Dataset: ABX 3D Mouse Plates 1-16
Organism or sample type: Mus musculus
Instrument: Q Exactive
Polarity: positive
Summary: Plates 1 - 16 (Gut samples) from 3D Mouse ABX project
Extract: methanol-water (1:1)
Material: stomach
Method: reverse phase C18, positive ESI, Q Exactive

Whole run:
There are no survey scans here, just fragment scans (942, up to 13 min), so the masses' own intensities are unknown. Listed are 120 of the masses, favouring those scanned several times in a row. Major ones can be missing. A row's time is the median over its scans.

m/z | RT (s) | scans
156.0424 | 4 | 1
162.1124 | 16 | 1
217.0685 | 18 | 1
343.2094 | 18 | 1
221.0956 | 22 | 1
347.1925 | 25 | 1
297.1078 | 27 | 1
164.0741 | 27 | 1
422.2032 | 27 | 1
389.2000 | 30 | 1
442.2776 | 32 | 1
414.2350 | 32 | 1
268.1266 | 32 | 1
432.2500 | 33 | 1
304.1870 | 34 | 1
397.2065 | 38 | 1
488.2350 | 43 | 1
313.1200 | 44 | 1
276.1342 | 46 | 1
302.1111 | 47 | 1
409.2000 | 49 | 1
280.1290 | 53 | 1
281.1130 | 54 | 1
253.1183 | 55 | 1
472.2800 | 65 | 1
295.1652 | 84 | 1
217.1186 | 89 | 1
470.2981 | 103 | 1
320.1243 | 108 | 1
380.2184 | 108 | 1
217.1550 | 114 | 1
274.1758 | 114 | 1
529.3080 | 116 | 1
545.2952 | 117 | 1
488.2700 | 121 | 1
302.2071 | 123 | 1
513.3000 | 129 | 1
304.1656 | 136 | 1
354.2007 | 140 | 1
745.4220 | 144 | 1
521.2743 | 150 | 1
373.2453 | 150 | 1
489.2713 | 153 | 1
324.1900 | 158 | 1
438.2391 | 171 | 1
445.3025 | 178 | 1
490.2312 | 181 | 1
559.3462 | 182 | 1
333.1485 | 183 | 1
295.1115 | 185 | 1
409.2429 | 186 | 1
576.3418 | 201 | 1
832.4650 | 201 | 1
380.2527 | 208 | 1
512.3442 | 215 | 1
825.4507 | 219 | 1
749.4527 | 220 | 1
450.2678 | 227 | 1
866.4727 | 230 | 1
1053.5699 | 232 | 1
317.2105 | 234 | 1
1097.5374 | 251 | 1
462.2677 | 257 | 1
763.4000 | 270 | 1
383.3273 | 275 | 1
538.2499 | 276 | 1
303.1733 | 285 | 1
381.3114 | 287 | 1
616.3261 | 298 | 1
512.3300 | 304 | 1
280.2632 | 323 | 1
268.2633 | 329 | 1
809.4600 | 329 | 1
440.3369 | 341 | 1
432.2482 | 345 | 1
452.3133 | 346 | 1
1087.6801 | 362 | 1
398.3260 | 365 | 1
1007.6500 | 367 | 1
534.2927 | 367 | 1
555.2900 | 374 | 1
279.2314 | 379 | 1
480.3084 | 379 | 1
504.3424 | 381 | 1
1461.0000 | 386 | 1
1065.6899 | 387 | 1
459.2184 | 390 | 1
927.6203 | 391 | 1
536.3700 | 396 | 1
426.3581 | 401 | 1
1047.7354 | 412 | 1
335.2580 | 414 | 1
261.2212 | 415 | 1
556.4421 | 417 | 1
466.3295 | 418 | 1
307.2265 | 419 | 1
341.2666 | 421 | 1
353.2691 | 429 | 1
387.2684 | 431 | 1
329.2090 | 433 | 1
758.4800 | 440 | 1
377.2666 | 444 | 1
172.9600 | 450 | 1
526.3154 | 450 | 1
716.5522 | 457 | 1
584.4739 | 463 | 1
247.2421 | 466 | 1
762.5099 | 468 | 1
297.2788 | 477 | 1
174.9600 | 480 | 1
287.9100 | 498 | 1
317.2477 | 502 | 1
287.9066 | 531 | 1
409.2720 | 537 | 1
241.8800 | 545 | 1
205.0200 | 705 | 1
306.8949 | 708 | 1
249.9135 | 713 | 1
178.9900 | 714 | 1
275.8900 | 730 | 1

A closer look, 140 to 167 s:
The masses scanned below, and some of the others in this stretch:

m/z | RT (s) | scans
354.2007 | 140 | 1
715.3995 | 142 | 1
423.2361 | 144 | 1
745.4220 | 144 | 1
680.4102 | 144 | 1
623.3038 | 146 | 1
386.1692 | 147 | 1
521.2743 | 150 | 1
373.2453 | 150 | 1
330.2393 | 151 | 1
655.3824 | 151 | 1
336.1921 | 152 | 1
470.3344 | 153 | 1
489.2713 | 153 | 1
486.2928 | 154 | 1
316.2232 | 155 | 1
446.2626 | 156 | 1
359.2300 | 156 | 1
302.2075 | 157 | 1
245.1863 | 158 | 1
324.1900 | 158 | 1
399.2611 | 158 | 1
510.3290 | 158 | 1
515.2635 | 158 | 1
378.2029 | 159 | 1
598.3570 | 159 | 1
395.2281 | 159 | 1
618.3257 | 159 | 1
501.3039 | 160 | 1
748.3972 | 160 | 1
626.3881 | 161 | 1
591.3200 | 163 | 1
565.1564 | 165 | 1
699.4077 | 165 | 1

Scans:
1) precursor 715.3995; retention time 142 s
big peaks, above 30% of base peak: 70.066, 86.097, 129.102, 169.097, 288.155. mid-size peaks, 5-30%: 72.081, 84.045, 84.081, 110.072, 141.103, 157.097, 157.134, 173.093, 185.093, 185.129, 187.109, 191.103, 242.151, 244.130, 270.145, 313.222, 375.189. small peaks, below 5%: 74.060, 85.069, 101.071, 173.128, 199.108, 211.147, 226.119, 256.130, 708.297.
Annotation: Ion formula probably C31H55N8O11+.
Peaks:
- 288.155 C10H20N6O4+•
- 270.145 C12H20N3O4+
- 256.130 C11H18N3O4+
- 244.130 C10H18N3O4+
- 242.151 C11H20N3O3+
- 226.119 C10H16N3O3+
- 199.108 C9H15N2O3+
- 191.103 C7H15N2O4+
- 187.109 C8H15N2O3+
- 185.129 C9H17N2O2+
- 185.093 C8H13N2O3+
- 173.093 C7H13N2O3+
- 169.097 C8H13N2O2+
- 157.134 C8H17N2O+
- 157.097 C7H13N2O2+
- 141.103 C7H13N2O+
- 129.102 C6H13N2O+
- 110.072 C5H8N3+
- 101.071 C4H9N2O+
- 86.097 C5H12N+
- 84.081 C5H10N+
- 84.045 C4H6NO+
- 72.081 C4H10N+
- 70.066 C4H8N+
Chance of each structure for C31H54N8O11 [M+H]+:
- CC(C)CC(N)C(=O)NC(C)C(=O)NCC(=O)NC(C(=O)NC(CO)C(=O)N1CCCC1C(=O)NC(C)C(=O)NC(C(=O)O)C(C)O)C(C)C (in silico), p=0.12
- something else, p=0.88

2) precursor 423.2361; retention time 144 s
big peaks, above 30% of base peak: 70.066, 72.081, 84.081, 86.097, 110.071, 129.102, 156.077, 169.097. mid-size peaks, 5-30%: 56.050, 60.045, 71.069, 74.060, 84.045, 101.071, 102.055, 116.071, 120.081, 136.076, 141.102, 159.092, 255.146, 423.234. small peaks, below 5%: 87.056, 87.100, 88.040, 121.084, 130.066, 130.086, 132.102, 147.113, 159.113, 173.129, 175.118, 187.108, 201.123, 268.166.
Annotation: C19H31N6O5+; most likely C19H30N6O5 as [M+H]+. No structure assigned. A better scan would help confirm this.
Peaks:
- 423.234 C19H31N6O5+ precursor
- 268.166 C13H22N3O3+ loss of C6H9N3O2
- 255.146 C11H19N4O3+ loss of C8H12N2O2
- 187.108 C8H15N2O3+
- 169.097 C8H13N2O2+
- 159.092 C10H11N2+
- 156.077 C6H10N3O2+
- 141.102 C7H13N2O+
- 136.076 C8H10NO+
- 132.102 C6H14NO2+
- 130.086 C6H12NO2+
- 130.066 C9H8N+
- 129.102 C6H13N2O+
- 120.081 C8H10N+
- 116.071 C5H10NO2+
- 110.071 C5H8N3+
- 102.055 C4H8NO2+
- 101.071 C4H9N2O+
- 87.056 C3H7N2O+
- 86.097 C5H12N+
- 84.081 C5H10N+
- 84.045 C4H6NO+
- 74.060 C3H8NO+
- 72.081 C4H10N+
- 70.066 C4H8N+
- 60.045 C2H6NO+
- 56.050 C3H6N+
Chance of each structure for C19H30N6O5 [M+H]+:
- CC(NC(=O)C1CCCN1)C(=O)NC(C(=O)NC(Cc1cnc[nH]1)C(=O)O)C(C)C (in silico), p=0.09
- CC(N)C(=O)N1CCCC1C(=O)NC(C(=O)NC(Cc1cnc[nH]1)C(=O)O)C(C)C (in silico), p=0.05
- something else, p=0.86

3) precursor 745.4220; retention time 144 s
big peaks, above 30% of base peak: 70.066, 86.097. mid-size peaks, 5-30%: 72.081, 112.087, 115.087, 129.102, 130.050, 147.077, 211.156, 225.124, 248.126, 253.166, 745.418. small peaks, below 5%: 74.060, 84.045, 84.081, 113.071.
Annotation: Ion formula probably C31H57N10O11+.
Peaks:
- 745.418 C31H57N10O11+ precursor
- 248.126 C10H14N7O+
- 225.124 C11H17N2O3+
- 211.156 C10H19N4O+
- 147.077 C5H11N2O3+
- 130.050 C5H8NO3+
- 129.102 C6H13N2O+
- 115.087 C5H11N2O+
- 112.087 C5H10N3+
- 86.097 C5H12N+
- 84.081 C5H10N+
- 84.045 C4H6NO+
- 72.081 C4H10N+
- 70.066 C4H8N+

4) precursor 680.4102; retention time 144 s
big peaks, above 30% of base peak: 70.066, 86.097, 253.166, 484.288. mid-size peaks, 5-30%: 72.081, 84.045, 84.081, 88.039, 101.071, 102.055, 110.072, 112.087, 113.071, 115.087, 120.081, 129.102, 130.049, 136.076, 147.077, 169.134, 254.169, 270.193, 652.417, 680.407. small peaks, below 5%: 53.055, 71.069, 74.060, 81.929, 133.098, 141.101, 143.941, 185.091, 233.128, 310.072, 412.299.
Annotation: Mass differences fit CO to 652.417. Low-mass fragments fit 169.134 C9H17N2O+, 147.077 C5H11N2O3+, 136.076 C8H10NO+, 130.049 C5H8NO3+, 129.102 C6H13N2O+, 120.081 C8H10N+, 115.087 C5H11N2O+, 113.071 C5H9N2O+, 112.087 C5H10N3+, 110.072 C5H8N3+, 102.055 C4H8NO2+, 101.071 C4H9N2O+, 88.039 C3H6NO2+, 86.097 C5H12N+, 84.081 C5H10N+, 84.045 C4H6NO+, 72.081 C4H10N+, 70.066 C4H8N+. Often a marker: 86.097 (leucine or isoleucine immonium), 84.081 (lysine or pipecolate immonium), 84.045 (glutamate or glutamine fragment); isomers are possible.

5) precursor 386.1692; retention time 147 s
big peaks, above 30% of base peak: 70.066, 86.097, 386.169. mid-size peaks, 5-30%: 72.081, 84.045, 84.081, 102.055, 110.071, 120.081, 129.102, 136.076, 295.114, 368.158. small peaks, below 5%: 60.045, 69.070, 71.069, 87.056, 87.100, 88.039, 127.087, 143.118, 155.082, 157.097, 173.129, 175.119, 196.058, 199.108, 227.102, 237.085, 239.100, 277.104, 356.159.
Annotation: Mass differences fit H2O to 368.158. Low-mass fragments fit 173.129 C8H17N2O2+, 136.076 C8H10NO+, 129.102 C6H13N2O+, 127.087 C6H11N2O+, 120.081 C8H10N+, 110.071 C5H8N3+, 102.055 C4H8NO2+, 86.097 C5H12N+, 84.081 C5H10N+, 84.045 C4H6NO+, 72.081 C4H10N+, 70.066 C4H8N+, 69.070 C5H9+. Often a marker: 120.081 (phenylalanine immonium), 86.097 (leucine or isoleucine immonium), 84.081 (lysine or pipecolate immonium); isomers are possible. Ranked ion formulas (unconfirmed): C18H25N3NaO5+ 0.18.

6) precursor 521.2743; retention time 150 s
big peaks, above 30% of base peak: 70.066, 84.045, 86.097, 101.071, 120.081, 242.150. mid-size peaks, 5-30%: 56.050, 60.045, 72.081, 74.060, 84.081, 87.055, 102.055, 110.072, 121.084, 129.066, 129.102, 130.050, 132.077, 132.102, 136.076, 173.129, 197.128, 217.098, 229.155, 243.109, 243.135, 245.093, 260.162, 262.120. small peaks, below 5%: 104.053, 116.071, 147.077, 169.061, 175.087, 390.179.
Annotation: Low-mass fragments fit 173.129 C8H17N2O2+, 136.076 C8H10NO+, 132.102 C6H14NO2+, 130.050 C5H8NO3+, 129.102 C6H13N2O+, 129.066 C5H9N2O2+, 120.081 C8H10N+, 110.072 C5H8N3+, 102.055 C4H8NO2+, 101.071 C4H9N2O+, 87.055 C3H7N2O+, 86.097 C5H12N+, 84.081 C5H10N+, 84.045 C4H6NO+, 74.060 C3H8NO+, 72.081 C4H10N+, 70.066 C4H8N+, 60.045 C2H6NO+, 56.050 C3H6N+. Often a marker: 136.076 (tyrosine immonium), 120.081 (phenylalanine immonium), 110.072 (histidine immonium); isomers are possible.

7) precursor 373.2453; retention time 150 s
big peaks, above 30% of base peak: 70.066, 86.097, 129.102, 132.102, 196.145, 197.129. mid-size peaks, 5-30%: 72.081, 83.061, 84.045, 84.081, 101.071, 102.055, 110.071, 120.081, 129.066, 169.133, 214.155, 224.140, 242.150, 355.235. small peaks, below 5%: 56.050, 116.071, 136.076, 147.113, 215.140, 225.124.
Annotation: C17H33N4O5+; most likely C17H32N4O5 as [M+H]+. No structure assigned.
Peaks:
- 355.235 C17H31N4O4+ loss of H2O
- 242.150 C11H20N3O3+ loss of C6H13NO2
- 225.124 C11H17N2O3+ loss of C6H16N2O2
- 224.140 C11H18N3O2+ loss of C6H15NO3
- 214.155 C10H20N3O2+ loss of C7H13NO3
- 197.129 C10H17N2O2+ loss of C7H16N2O3
- 196.145 C10H18N3O+ loss of C7H15NO4
- 169.133 C9H17N2O+
- 132.102 C6H14NO2+
- 129.102 C6H13N2O+
- 129.066 C5H9N2O2+
- 120.081 C8H10N+
- 116.071 C5H10NO2+
- 110.071 C5H8N3+
- 102.055 C4H8NO2+
- 101.071 C4H9N2O+
- 86.097 C5H12N+
- 84.081 C5H10N+
- 84.045 C4H6NO+
- 83.061 C4H7N2+
- 72.081 C4H10N+
- 70.066 C4H8N+
- 56.050 C3H6N+
Chance of each structure for C17H32N4O5 [M+H]+:
- Gln-Ile-Leu, CCC(C)C(NC(=O)C(N)CCC(N)=O)C(=O)NC(CC(C)C)C(=O)O, p=0.08
- Gln-Leu-Ile, CCC(C)C(NC(=O)C(CC(C)C)NC(=O)C(N)CCC(N)=O)C(=O)O, p=0.05
- Gln-Leu-Leu, CC(C)CC(NC(=O)C(CC(C)C)NC(=O)C(N)CCC(N)=O)C(=O)O, p=0.05
- something else, p=0.82

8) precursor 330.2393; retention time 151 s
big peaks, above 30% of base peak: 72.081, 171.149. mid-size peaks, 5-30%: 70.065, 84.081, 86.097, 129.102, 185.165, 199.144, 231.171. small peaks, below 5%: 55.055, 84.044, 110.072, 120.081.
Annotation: C16H32N3O4+; most likely C16H31N3O4 as [M+H]+. No structure assigned.
Peaks:
- 231.171 C11H23N2O3+ loss of C5H9NO
- 199.144 C10H19N2O2+ loss of C6H13NO2
- 185.165 C10H21N2O+ loss of C6H11NO3
- 171.149 C9H19N2O+ loss of C7H13NO3
- 129.102 C6H13N2O+
- 120.081 C8H10N+
- 110.072 C5H8N3+
- 86.097 C5H12N+
- 84.081 C5H10N+
- 72.081 C4H10N+
- 70.065 C4H8N+
Chance of each structure for C16H31N3O4 [M+H]+:
- Val-Val-Leu, CC(C)CC(NC(=O)C(NC(=O)C(N)C(C)C)C(C)C)C(=O)O, p=0.29
- Val-Val-Ile, CCC(C)C(NC(=O)C(NC(=O)C(N)C(C)C)C(C)C)C(=O)O, p=0.18
- something else, p=0.53

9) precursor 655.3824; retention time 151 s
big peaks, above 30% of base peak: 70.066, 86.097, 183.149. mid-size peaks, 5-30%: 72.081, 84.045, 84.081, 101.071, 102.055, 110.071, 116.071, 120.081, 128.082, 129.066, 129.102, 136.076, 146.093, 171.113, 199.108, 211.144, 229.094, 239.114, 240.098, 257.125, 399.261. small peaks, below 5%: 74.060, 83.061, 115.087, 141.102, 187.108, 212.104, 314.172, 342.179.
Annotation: Low-mass fragments fit 171.113 C8H15N2O2+, 146.093 C5H12N3O2+, 136.076 C8H10NO+, 129.102 C6H13N2O+, 129.066 C5H9N2O2+, 128.082 C5H10N3O+, 120.081 C8H10N+, 116.071 C5H10NO2+, 110.071 C5H8N3+, 102.055 C4H8NO2+, 101.071 C4H9N2O+, 86.097 C5H12N+, 84.081 C5H10N+, 84.045 C4H6NO+, 72.081 C4H10N+, 70.066 C4H8N+. Often a marker: 84.081 (lysine or pipecolate immonium), 84.045 (glutamate or glutamine fragment), 70.066 (proline immonium); isomers are possible.

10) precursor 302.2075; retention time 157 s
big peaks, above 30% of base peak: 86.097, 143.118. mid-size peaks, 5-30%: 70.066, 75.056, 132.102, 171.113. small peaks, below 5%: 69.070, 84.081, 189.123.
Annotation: C14H28N3O4+; most likely C14H27N3O4 as [M+H]+. No structure assigned.
Peaks:
- 171.113 C8H15N2O2+ loss of C6H13NO2
- 143.118 C7H15N2O+ loss of C7H13NO3
- 132.102 C6H14NO2+ loss of C8H14N2O2
- 86.097 C5H12N+
- 75.056 C2H7N2O+
- 70.066 C4H8N+
Chance of each structure for C14H27N3O4 [M+H]+:
- Gly-Ile-Ile, CCC(C)C(NC(=O)C(NC(=O)CN)C(C)CC)C(=O)O, p=0.17
- Gly-Leu-Ile, CCC(C)C(NC(=O)C(CC(C)C)NC(=O)CN)C(=O)O, p=0.05
- Gly-Ile-Leu, CCC(C)C(NC(=O)CN)C(=O)NC(CC(C)C)C(=O)O, p=0.04
- something else, p=0.74

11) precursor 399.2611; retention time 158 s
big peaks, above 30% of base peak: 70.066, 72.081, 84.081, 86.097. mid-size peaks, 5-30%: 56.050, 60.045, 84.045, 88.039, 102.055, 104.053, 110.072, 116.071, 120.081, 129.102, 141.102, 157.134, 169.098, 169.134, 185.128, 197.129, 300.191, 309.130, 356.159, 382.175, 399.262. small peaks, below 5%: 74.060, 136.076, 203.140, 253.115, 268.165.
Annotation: Ion formula probably C19H35N4O5+. Another ion of the same compound would help confirm this.
Peaks:
- 399.262 C19H35N4O5+ precursor
- 300.191 C14H26N3O4+ loss of C5H9NO
- 203.140 C9H19N2O3+ loss of C10H16N2O2
- 197.129 C10H17N2O2+
- 185.128 C9H17N2O2+
- 169.134 C9H17N2O+
- 169.098 C8H13N2O2+
- 157.134 C8H17N2O+
- 141.102 C7H13N2O+
- 136.076 C8H10NO+
- 129.102 C6H13N2O+
- 120.081 C8H10N+
- 116.071 C5H10NO2+
- 110.072 C5H8N3+
- 102.055 C4H8NO2+
- 88.039 C3H6NO2+
- 86.097 C5H12N+
- 84.081 C5H10N+
- 84.045 C4H6NO+
- 74.060 C3H8NO+
- 72.081 C4H10N+
- 70.066 C4H8N+
- 60.045 C2H6NO+
- 56.050 C3H6N+

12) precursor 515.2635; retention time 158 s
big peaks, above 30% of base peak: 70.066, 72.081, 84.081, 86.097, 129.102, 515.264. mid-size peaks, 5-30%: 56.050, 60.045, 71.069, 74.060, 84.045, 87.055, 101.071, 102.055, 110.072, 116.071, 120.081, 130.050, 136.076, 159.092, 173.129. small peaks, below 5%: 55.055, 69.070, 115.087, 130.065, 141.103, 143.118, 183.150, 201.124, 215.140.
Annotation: Low-mass fragments fit 173.129 C8H17N2O2+, 159.092 C10H11N2+, 136.076 C8H10NO+, 130.050 C5H8NO3+, 129.102 C6H13N2O+, 120.081 C8H10N+, 116.071 C5H10NO2+, 110.072 C5H8N3+, 102.055 C4H8NO2+, 101.071 C4H9N2O+, 87.055 C3H7N2O+, 86.097 C5H12N+, 84.081 C5H10N+, 84.045 C4H6NO+, 74.060 C3H8NO+, 72.081 C4H10N+, 70.066 C4H8N+, 60.045 C2H6NO+, 56.050 C3H6N+. Often a marker: 136.076 (tyrosine immonium), 120.081 (phenylalanine immonium), 110.072 (histidine immonium); isomers are possible.

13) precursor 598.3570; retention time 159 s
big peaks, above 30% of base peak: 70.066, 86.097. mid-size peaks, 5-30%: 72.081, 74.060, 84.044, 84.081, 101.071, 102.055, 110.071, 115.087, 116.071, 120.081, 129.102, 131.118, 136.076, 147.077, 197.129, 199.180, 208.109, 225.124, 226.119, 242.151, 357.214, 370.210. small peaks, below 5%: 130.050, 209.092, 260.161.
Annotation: Ion formula probably C27H48N7O8+. Another ion of the same compound would help confirm this.
Peaks:
- 370.210 C16H28N5O5+
- 357.214 C16H29N4O5+
- 242.151 C11H20N3O3+
- 226.119 C10H16N3O3+
- 225.124 C11H17N2O3+
- 208.109 C10H14N3O2+
- 199.180 C11H23N2O+
- 197.129 C10H17N2O2+
- 147.077 C5H11N2O3+
- 136.076 C8H10NO+
- 131.118 C6H15N2O+
- 129.102 C6H13N2O+
- 120.081 C8H10N+
- 116.071 C5H10NO2+
- 115.087 C5H11N2O+
- 110.071 C5H8N3+
- 102.055 C4H8NO2+
- 101.071 C4H9N2O+
- 86.097 C5H12N+
- 84.081 C5H10N+
- 84.044 C4H6NO+
- 74.060 C3H8NO+
- 72.081 C4H10N+
- 70.066 C4H8N+

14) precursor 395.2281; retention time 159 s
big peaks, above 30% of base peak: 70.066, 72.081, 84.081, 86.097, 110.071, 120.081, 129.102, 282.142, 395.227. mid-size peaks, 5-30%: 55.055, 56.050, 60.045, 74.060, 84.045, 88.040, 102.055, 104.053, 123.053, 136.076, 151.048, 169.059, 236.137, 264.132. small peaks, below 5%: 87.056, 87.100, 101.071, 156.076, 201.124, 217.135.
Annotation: Ion formula probably C17H32N4NaO5+.
Peaks:
- 395.227 C17H32N4NaO5+ precursor
- 282.142 C11H21N3NaO4+ loss of C6H11NO
- 264.132 C11H19N3NaO3+ loss of C6H13NO2
- 236.137 C10H19N3NaO2+ loss of C7H13NO3
- 169.059 C5H10N2NaO3+
- 156.076 C6H10N3O2+
- 151.048 C5H8N2NaO2+
- 136.076 C8H10NO+
- 129.102 C6H13N2O+
- 123.053 C4H8N2NaO+
- 120.081 C8H10N+
- 110.071 C5H8N3+
- 102.055 C4H8NO2+
- 88.040 C3H6NO2+
- 86.097 C5H12N+
- 84.081 C5H10N+
- 84.045 C4H6NO+
- 74.060 C3H8NO+
- 72.081 C4H10N+
- 70.066 C4H8N+
- 60.045 C2H6NO+
- 56.050 C3H6N+
- 55.055 C4H7+

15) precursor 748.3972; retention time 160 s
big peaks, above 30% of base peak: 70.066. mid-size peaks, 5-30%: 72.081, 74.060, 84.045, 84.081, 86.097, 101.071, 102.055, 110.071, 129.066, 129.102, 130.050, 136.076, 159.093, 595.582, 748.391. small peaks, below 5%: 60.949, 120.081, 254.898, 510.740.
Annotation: Low-mass fragments fit 136.076 C8H10NO+, 130.050 C5H8NO3+, 129.102 C6H13N2O+, 129.066 C5H9N2O2+, 110.071 C5H8N3+, 102.055 C4H8NO2+, 101.071 C4H9N2O+, 86.097 C5H12N+, 84.081 C5H10N+, 84.045 C4H6NO+, 74.060 C3H8NO+, 72.081 C4H10N+, 70.066 C4H8N+. Often a marker: 110.071 (histidine immonium), 86.097 (leucine or isoleucine immonium), 84.081 (lysine or pipecolate immonium); isomers are possible.

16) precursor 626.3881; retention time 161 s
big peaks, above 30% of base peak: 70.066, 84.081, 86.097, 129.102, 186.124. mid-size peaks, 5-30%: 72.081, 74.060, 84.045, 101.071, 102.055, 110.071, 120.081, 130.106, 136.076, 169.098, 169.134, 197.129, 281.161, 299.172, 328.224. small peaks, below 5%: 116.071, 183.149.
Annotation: Ion formula probably C29H52N7O8+.
Peaks:
- 299.172 C13H23N4O4+
- 197.129 C10H17N2O2+
- 186.124 C8H16N3O2+
- 169.134 C9H17N2O+
- 169.098 C8H13N2O2+
- 136.076 C8H10NO+
- 129.102 C6H13N2O+
- 120.081 C8H10N+
- 110.071 C5H8N3+
- 102.055 C4H8NO2+
- 101.071 C4H9N2O+
- 86.097 C5H12N+
- 84.081 C5H10N+
- 84.045 C4H6NO+
- 74.060 C3H8NO+
- 72.081 C4H10N+
- 70.066 C4H8N+

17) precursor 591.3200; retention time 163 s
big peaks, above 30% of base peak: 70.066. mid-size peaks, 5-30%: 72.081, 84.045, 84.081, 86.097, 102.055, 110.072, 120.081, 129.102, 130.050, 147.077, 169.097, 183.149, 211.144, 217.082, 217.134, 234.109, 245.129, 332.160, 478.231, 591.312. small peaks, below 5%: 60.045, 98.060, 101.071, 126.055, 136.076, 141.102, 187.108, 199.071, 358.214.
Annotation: Low-mass fragments fit 147.077 C5H11N2O3+, 130.050 C5H8NO3+, 129.102 C6H13N2O+, 120.081 C8H10N+, 110.072 C5H8N3+, 102.055 C4H8NO2+, 86.097 C5H12N+, 84.081 C5H10N+, 84.045 C4H6NO+, 72.081 C4H10N+, 70.066 C4H8N+. Often a marker: 120.081 (phenylalanine immonium), 86.097 (leucine or isoleucine immonium), 70.066 (proline immonium); isomers are possible.

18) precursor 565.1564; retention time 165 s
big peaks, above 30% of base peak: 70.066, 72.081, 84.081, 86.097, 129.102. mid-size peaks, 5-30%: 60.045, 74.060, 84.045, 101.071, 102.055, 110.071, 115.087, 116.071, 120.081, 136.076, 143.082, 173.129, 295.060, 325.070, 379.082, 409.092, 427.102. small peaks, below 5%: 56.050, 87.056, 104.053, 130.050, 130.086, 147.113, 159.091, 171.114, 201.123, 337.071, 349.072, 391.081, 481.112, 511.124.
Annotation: Low-mass fragments fit 173.129 C8H17N2O2+, 143.082 C6H11N2O2+, 136.076 C8H10NO+, 129.102 C6H13N2O+, 120.081 C8H10N+, 116.071 C5H10NO2+, 115.087 C5H11N2O+, 110.071 C5H8N3+, 102.055 C4H8NO2+, 101.071 C4H9N2O+, 86.097 C5H12N+, 84.081 C5H10N+, 84.045 C4H6NO+, 74.060 C3H8NO+, 72.081 C4H10N+, 70.066 C4H8N+, 60.045 C2H6NO+. Often a marker: 136.076 (tyrosine immonium), 120.081 (phenylalanine immonium), 110.071 (histidine immonium); isomers are possible. Ranked ion formulas (unconfirmed): C27H25N4O10+ 0.14.

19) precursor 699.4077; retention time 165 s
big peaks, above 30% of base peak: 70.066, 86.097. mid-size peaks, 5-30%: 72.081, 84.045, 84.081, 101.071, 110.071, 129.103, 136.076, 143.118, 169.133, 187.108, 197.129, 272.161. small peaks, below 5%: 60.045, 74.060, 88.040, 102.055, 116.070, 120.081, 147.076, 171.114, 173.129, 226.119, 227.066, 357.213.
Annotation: [2M+H]+ of C18H27N3O4; a weak lead is Ala-Leu-Phe, CC(C)CC(NC(=O)C(C)N)C(=O)NC(Cc1ccccc1)C(=O)O or something close to it. Another ion of the same compound would help confirm this.
Peaks:
- 357.213 C16H29N4O5+
- 272.161 C12H22N3O4+
- 226.119 C10H16N3O3+
- 197.129 C10H17N2O2+
- 187.108 C8H15N2O3+
- 173.129 C8H17N2O2+
- 171.114 C8H15N2O2+
- 169.133 C9H17N2O+
- 143.118 C7H15N2O+
- 136.076 C8H10NO+
- 129.103 C6H13N2O+
- 120.081 C8H10N+
- 110.071 C5H8N3+
- 102.055 C4H8NO2+
- 101.071 C4H9N2O+
- 88.040 C3H6NO2+
- 86.097 C5H12N+
- 84.081 C5H10N+
- 84.045 C4H6NO+
- 72.081 C4H10N+
- 70.066 C4H8N+

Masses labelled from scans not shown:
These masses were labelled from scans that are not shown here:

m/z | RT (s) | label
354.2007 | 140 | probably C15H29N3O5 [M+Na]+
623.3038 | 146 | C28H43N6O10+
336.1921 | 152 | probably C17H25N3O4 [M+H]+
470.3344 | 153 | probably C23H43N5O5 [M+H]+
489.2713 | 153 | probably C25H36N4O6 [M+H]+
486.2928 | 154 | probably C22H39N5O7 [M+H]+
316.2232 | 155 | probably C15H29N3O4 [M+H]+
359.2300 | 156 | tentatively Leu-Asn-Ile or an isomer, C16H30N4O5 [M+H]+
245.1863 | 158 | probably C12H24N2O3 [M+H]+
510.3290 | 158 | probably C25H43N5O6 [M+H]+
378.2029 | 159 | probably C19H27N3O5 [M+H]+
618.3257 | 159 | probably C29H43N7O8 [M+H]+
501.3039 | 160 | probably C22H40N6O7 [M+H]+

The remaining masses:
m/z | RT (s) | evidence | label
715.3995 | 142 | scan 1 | tentatively C31H55N8O11+
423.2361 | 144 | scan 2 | probably C19H30N6O5 [M+H]+
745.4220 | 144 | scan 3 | tentatively C31H57N10O11+
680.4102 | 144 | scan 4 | unassigned
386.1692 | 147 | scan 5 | unassigned
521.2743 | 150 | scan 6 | unassigned
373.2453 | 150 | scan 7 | probably C17H32N4O5 [M+H]+
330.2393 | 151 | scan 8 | probably C16H31N3O4 [M+H]+
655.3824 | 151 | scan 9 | unassigned
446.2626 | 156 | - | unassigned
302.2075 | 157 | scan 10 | probably C14H27N3O4 [M+H]+
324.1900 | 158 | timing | probably [M+Na]+ of the molecule that gives 302.2075 (C14H27N3O4)
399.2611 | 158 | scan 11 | tentatively C19H35N4O5+
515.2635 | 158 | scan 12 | unassigned
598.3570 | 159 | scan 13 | tentatively C27H48N7O8+
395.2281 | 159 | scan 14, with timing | tentatively C17H32N4NaO5+, though it may just be [M+NH4]+ of the molecule that gives 378.2029 (C19H27N3O5)
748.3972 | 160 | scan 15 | unassigned
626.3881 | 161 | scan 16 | tentatively C29H52N7O8+
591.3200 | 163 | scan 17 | unassigned
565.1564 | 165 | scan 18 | unassigned
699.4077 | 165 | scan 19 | tentatively Ala-Leu-Phe or an isomer, C18H27N3O4 [2M+H]+

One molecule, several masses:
- At 157 s, 2 masses probably come from one molecule, C14H27N3O4: 302.2075 [M+H]+ and 324.1900 [M+Na]+.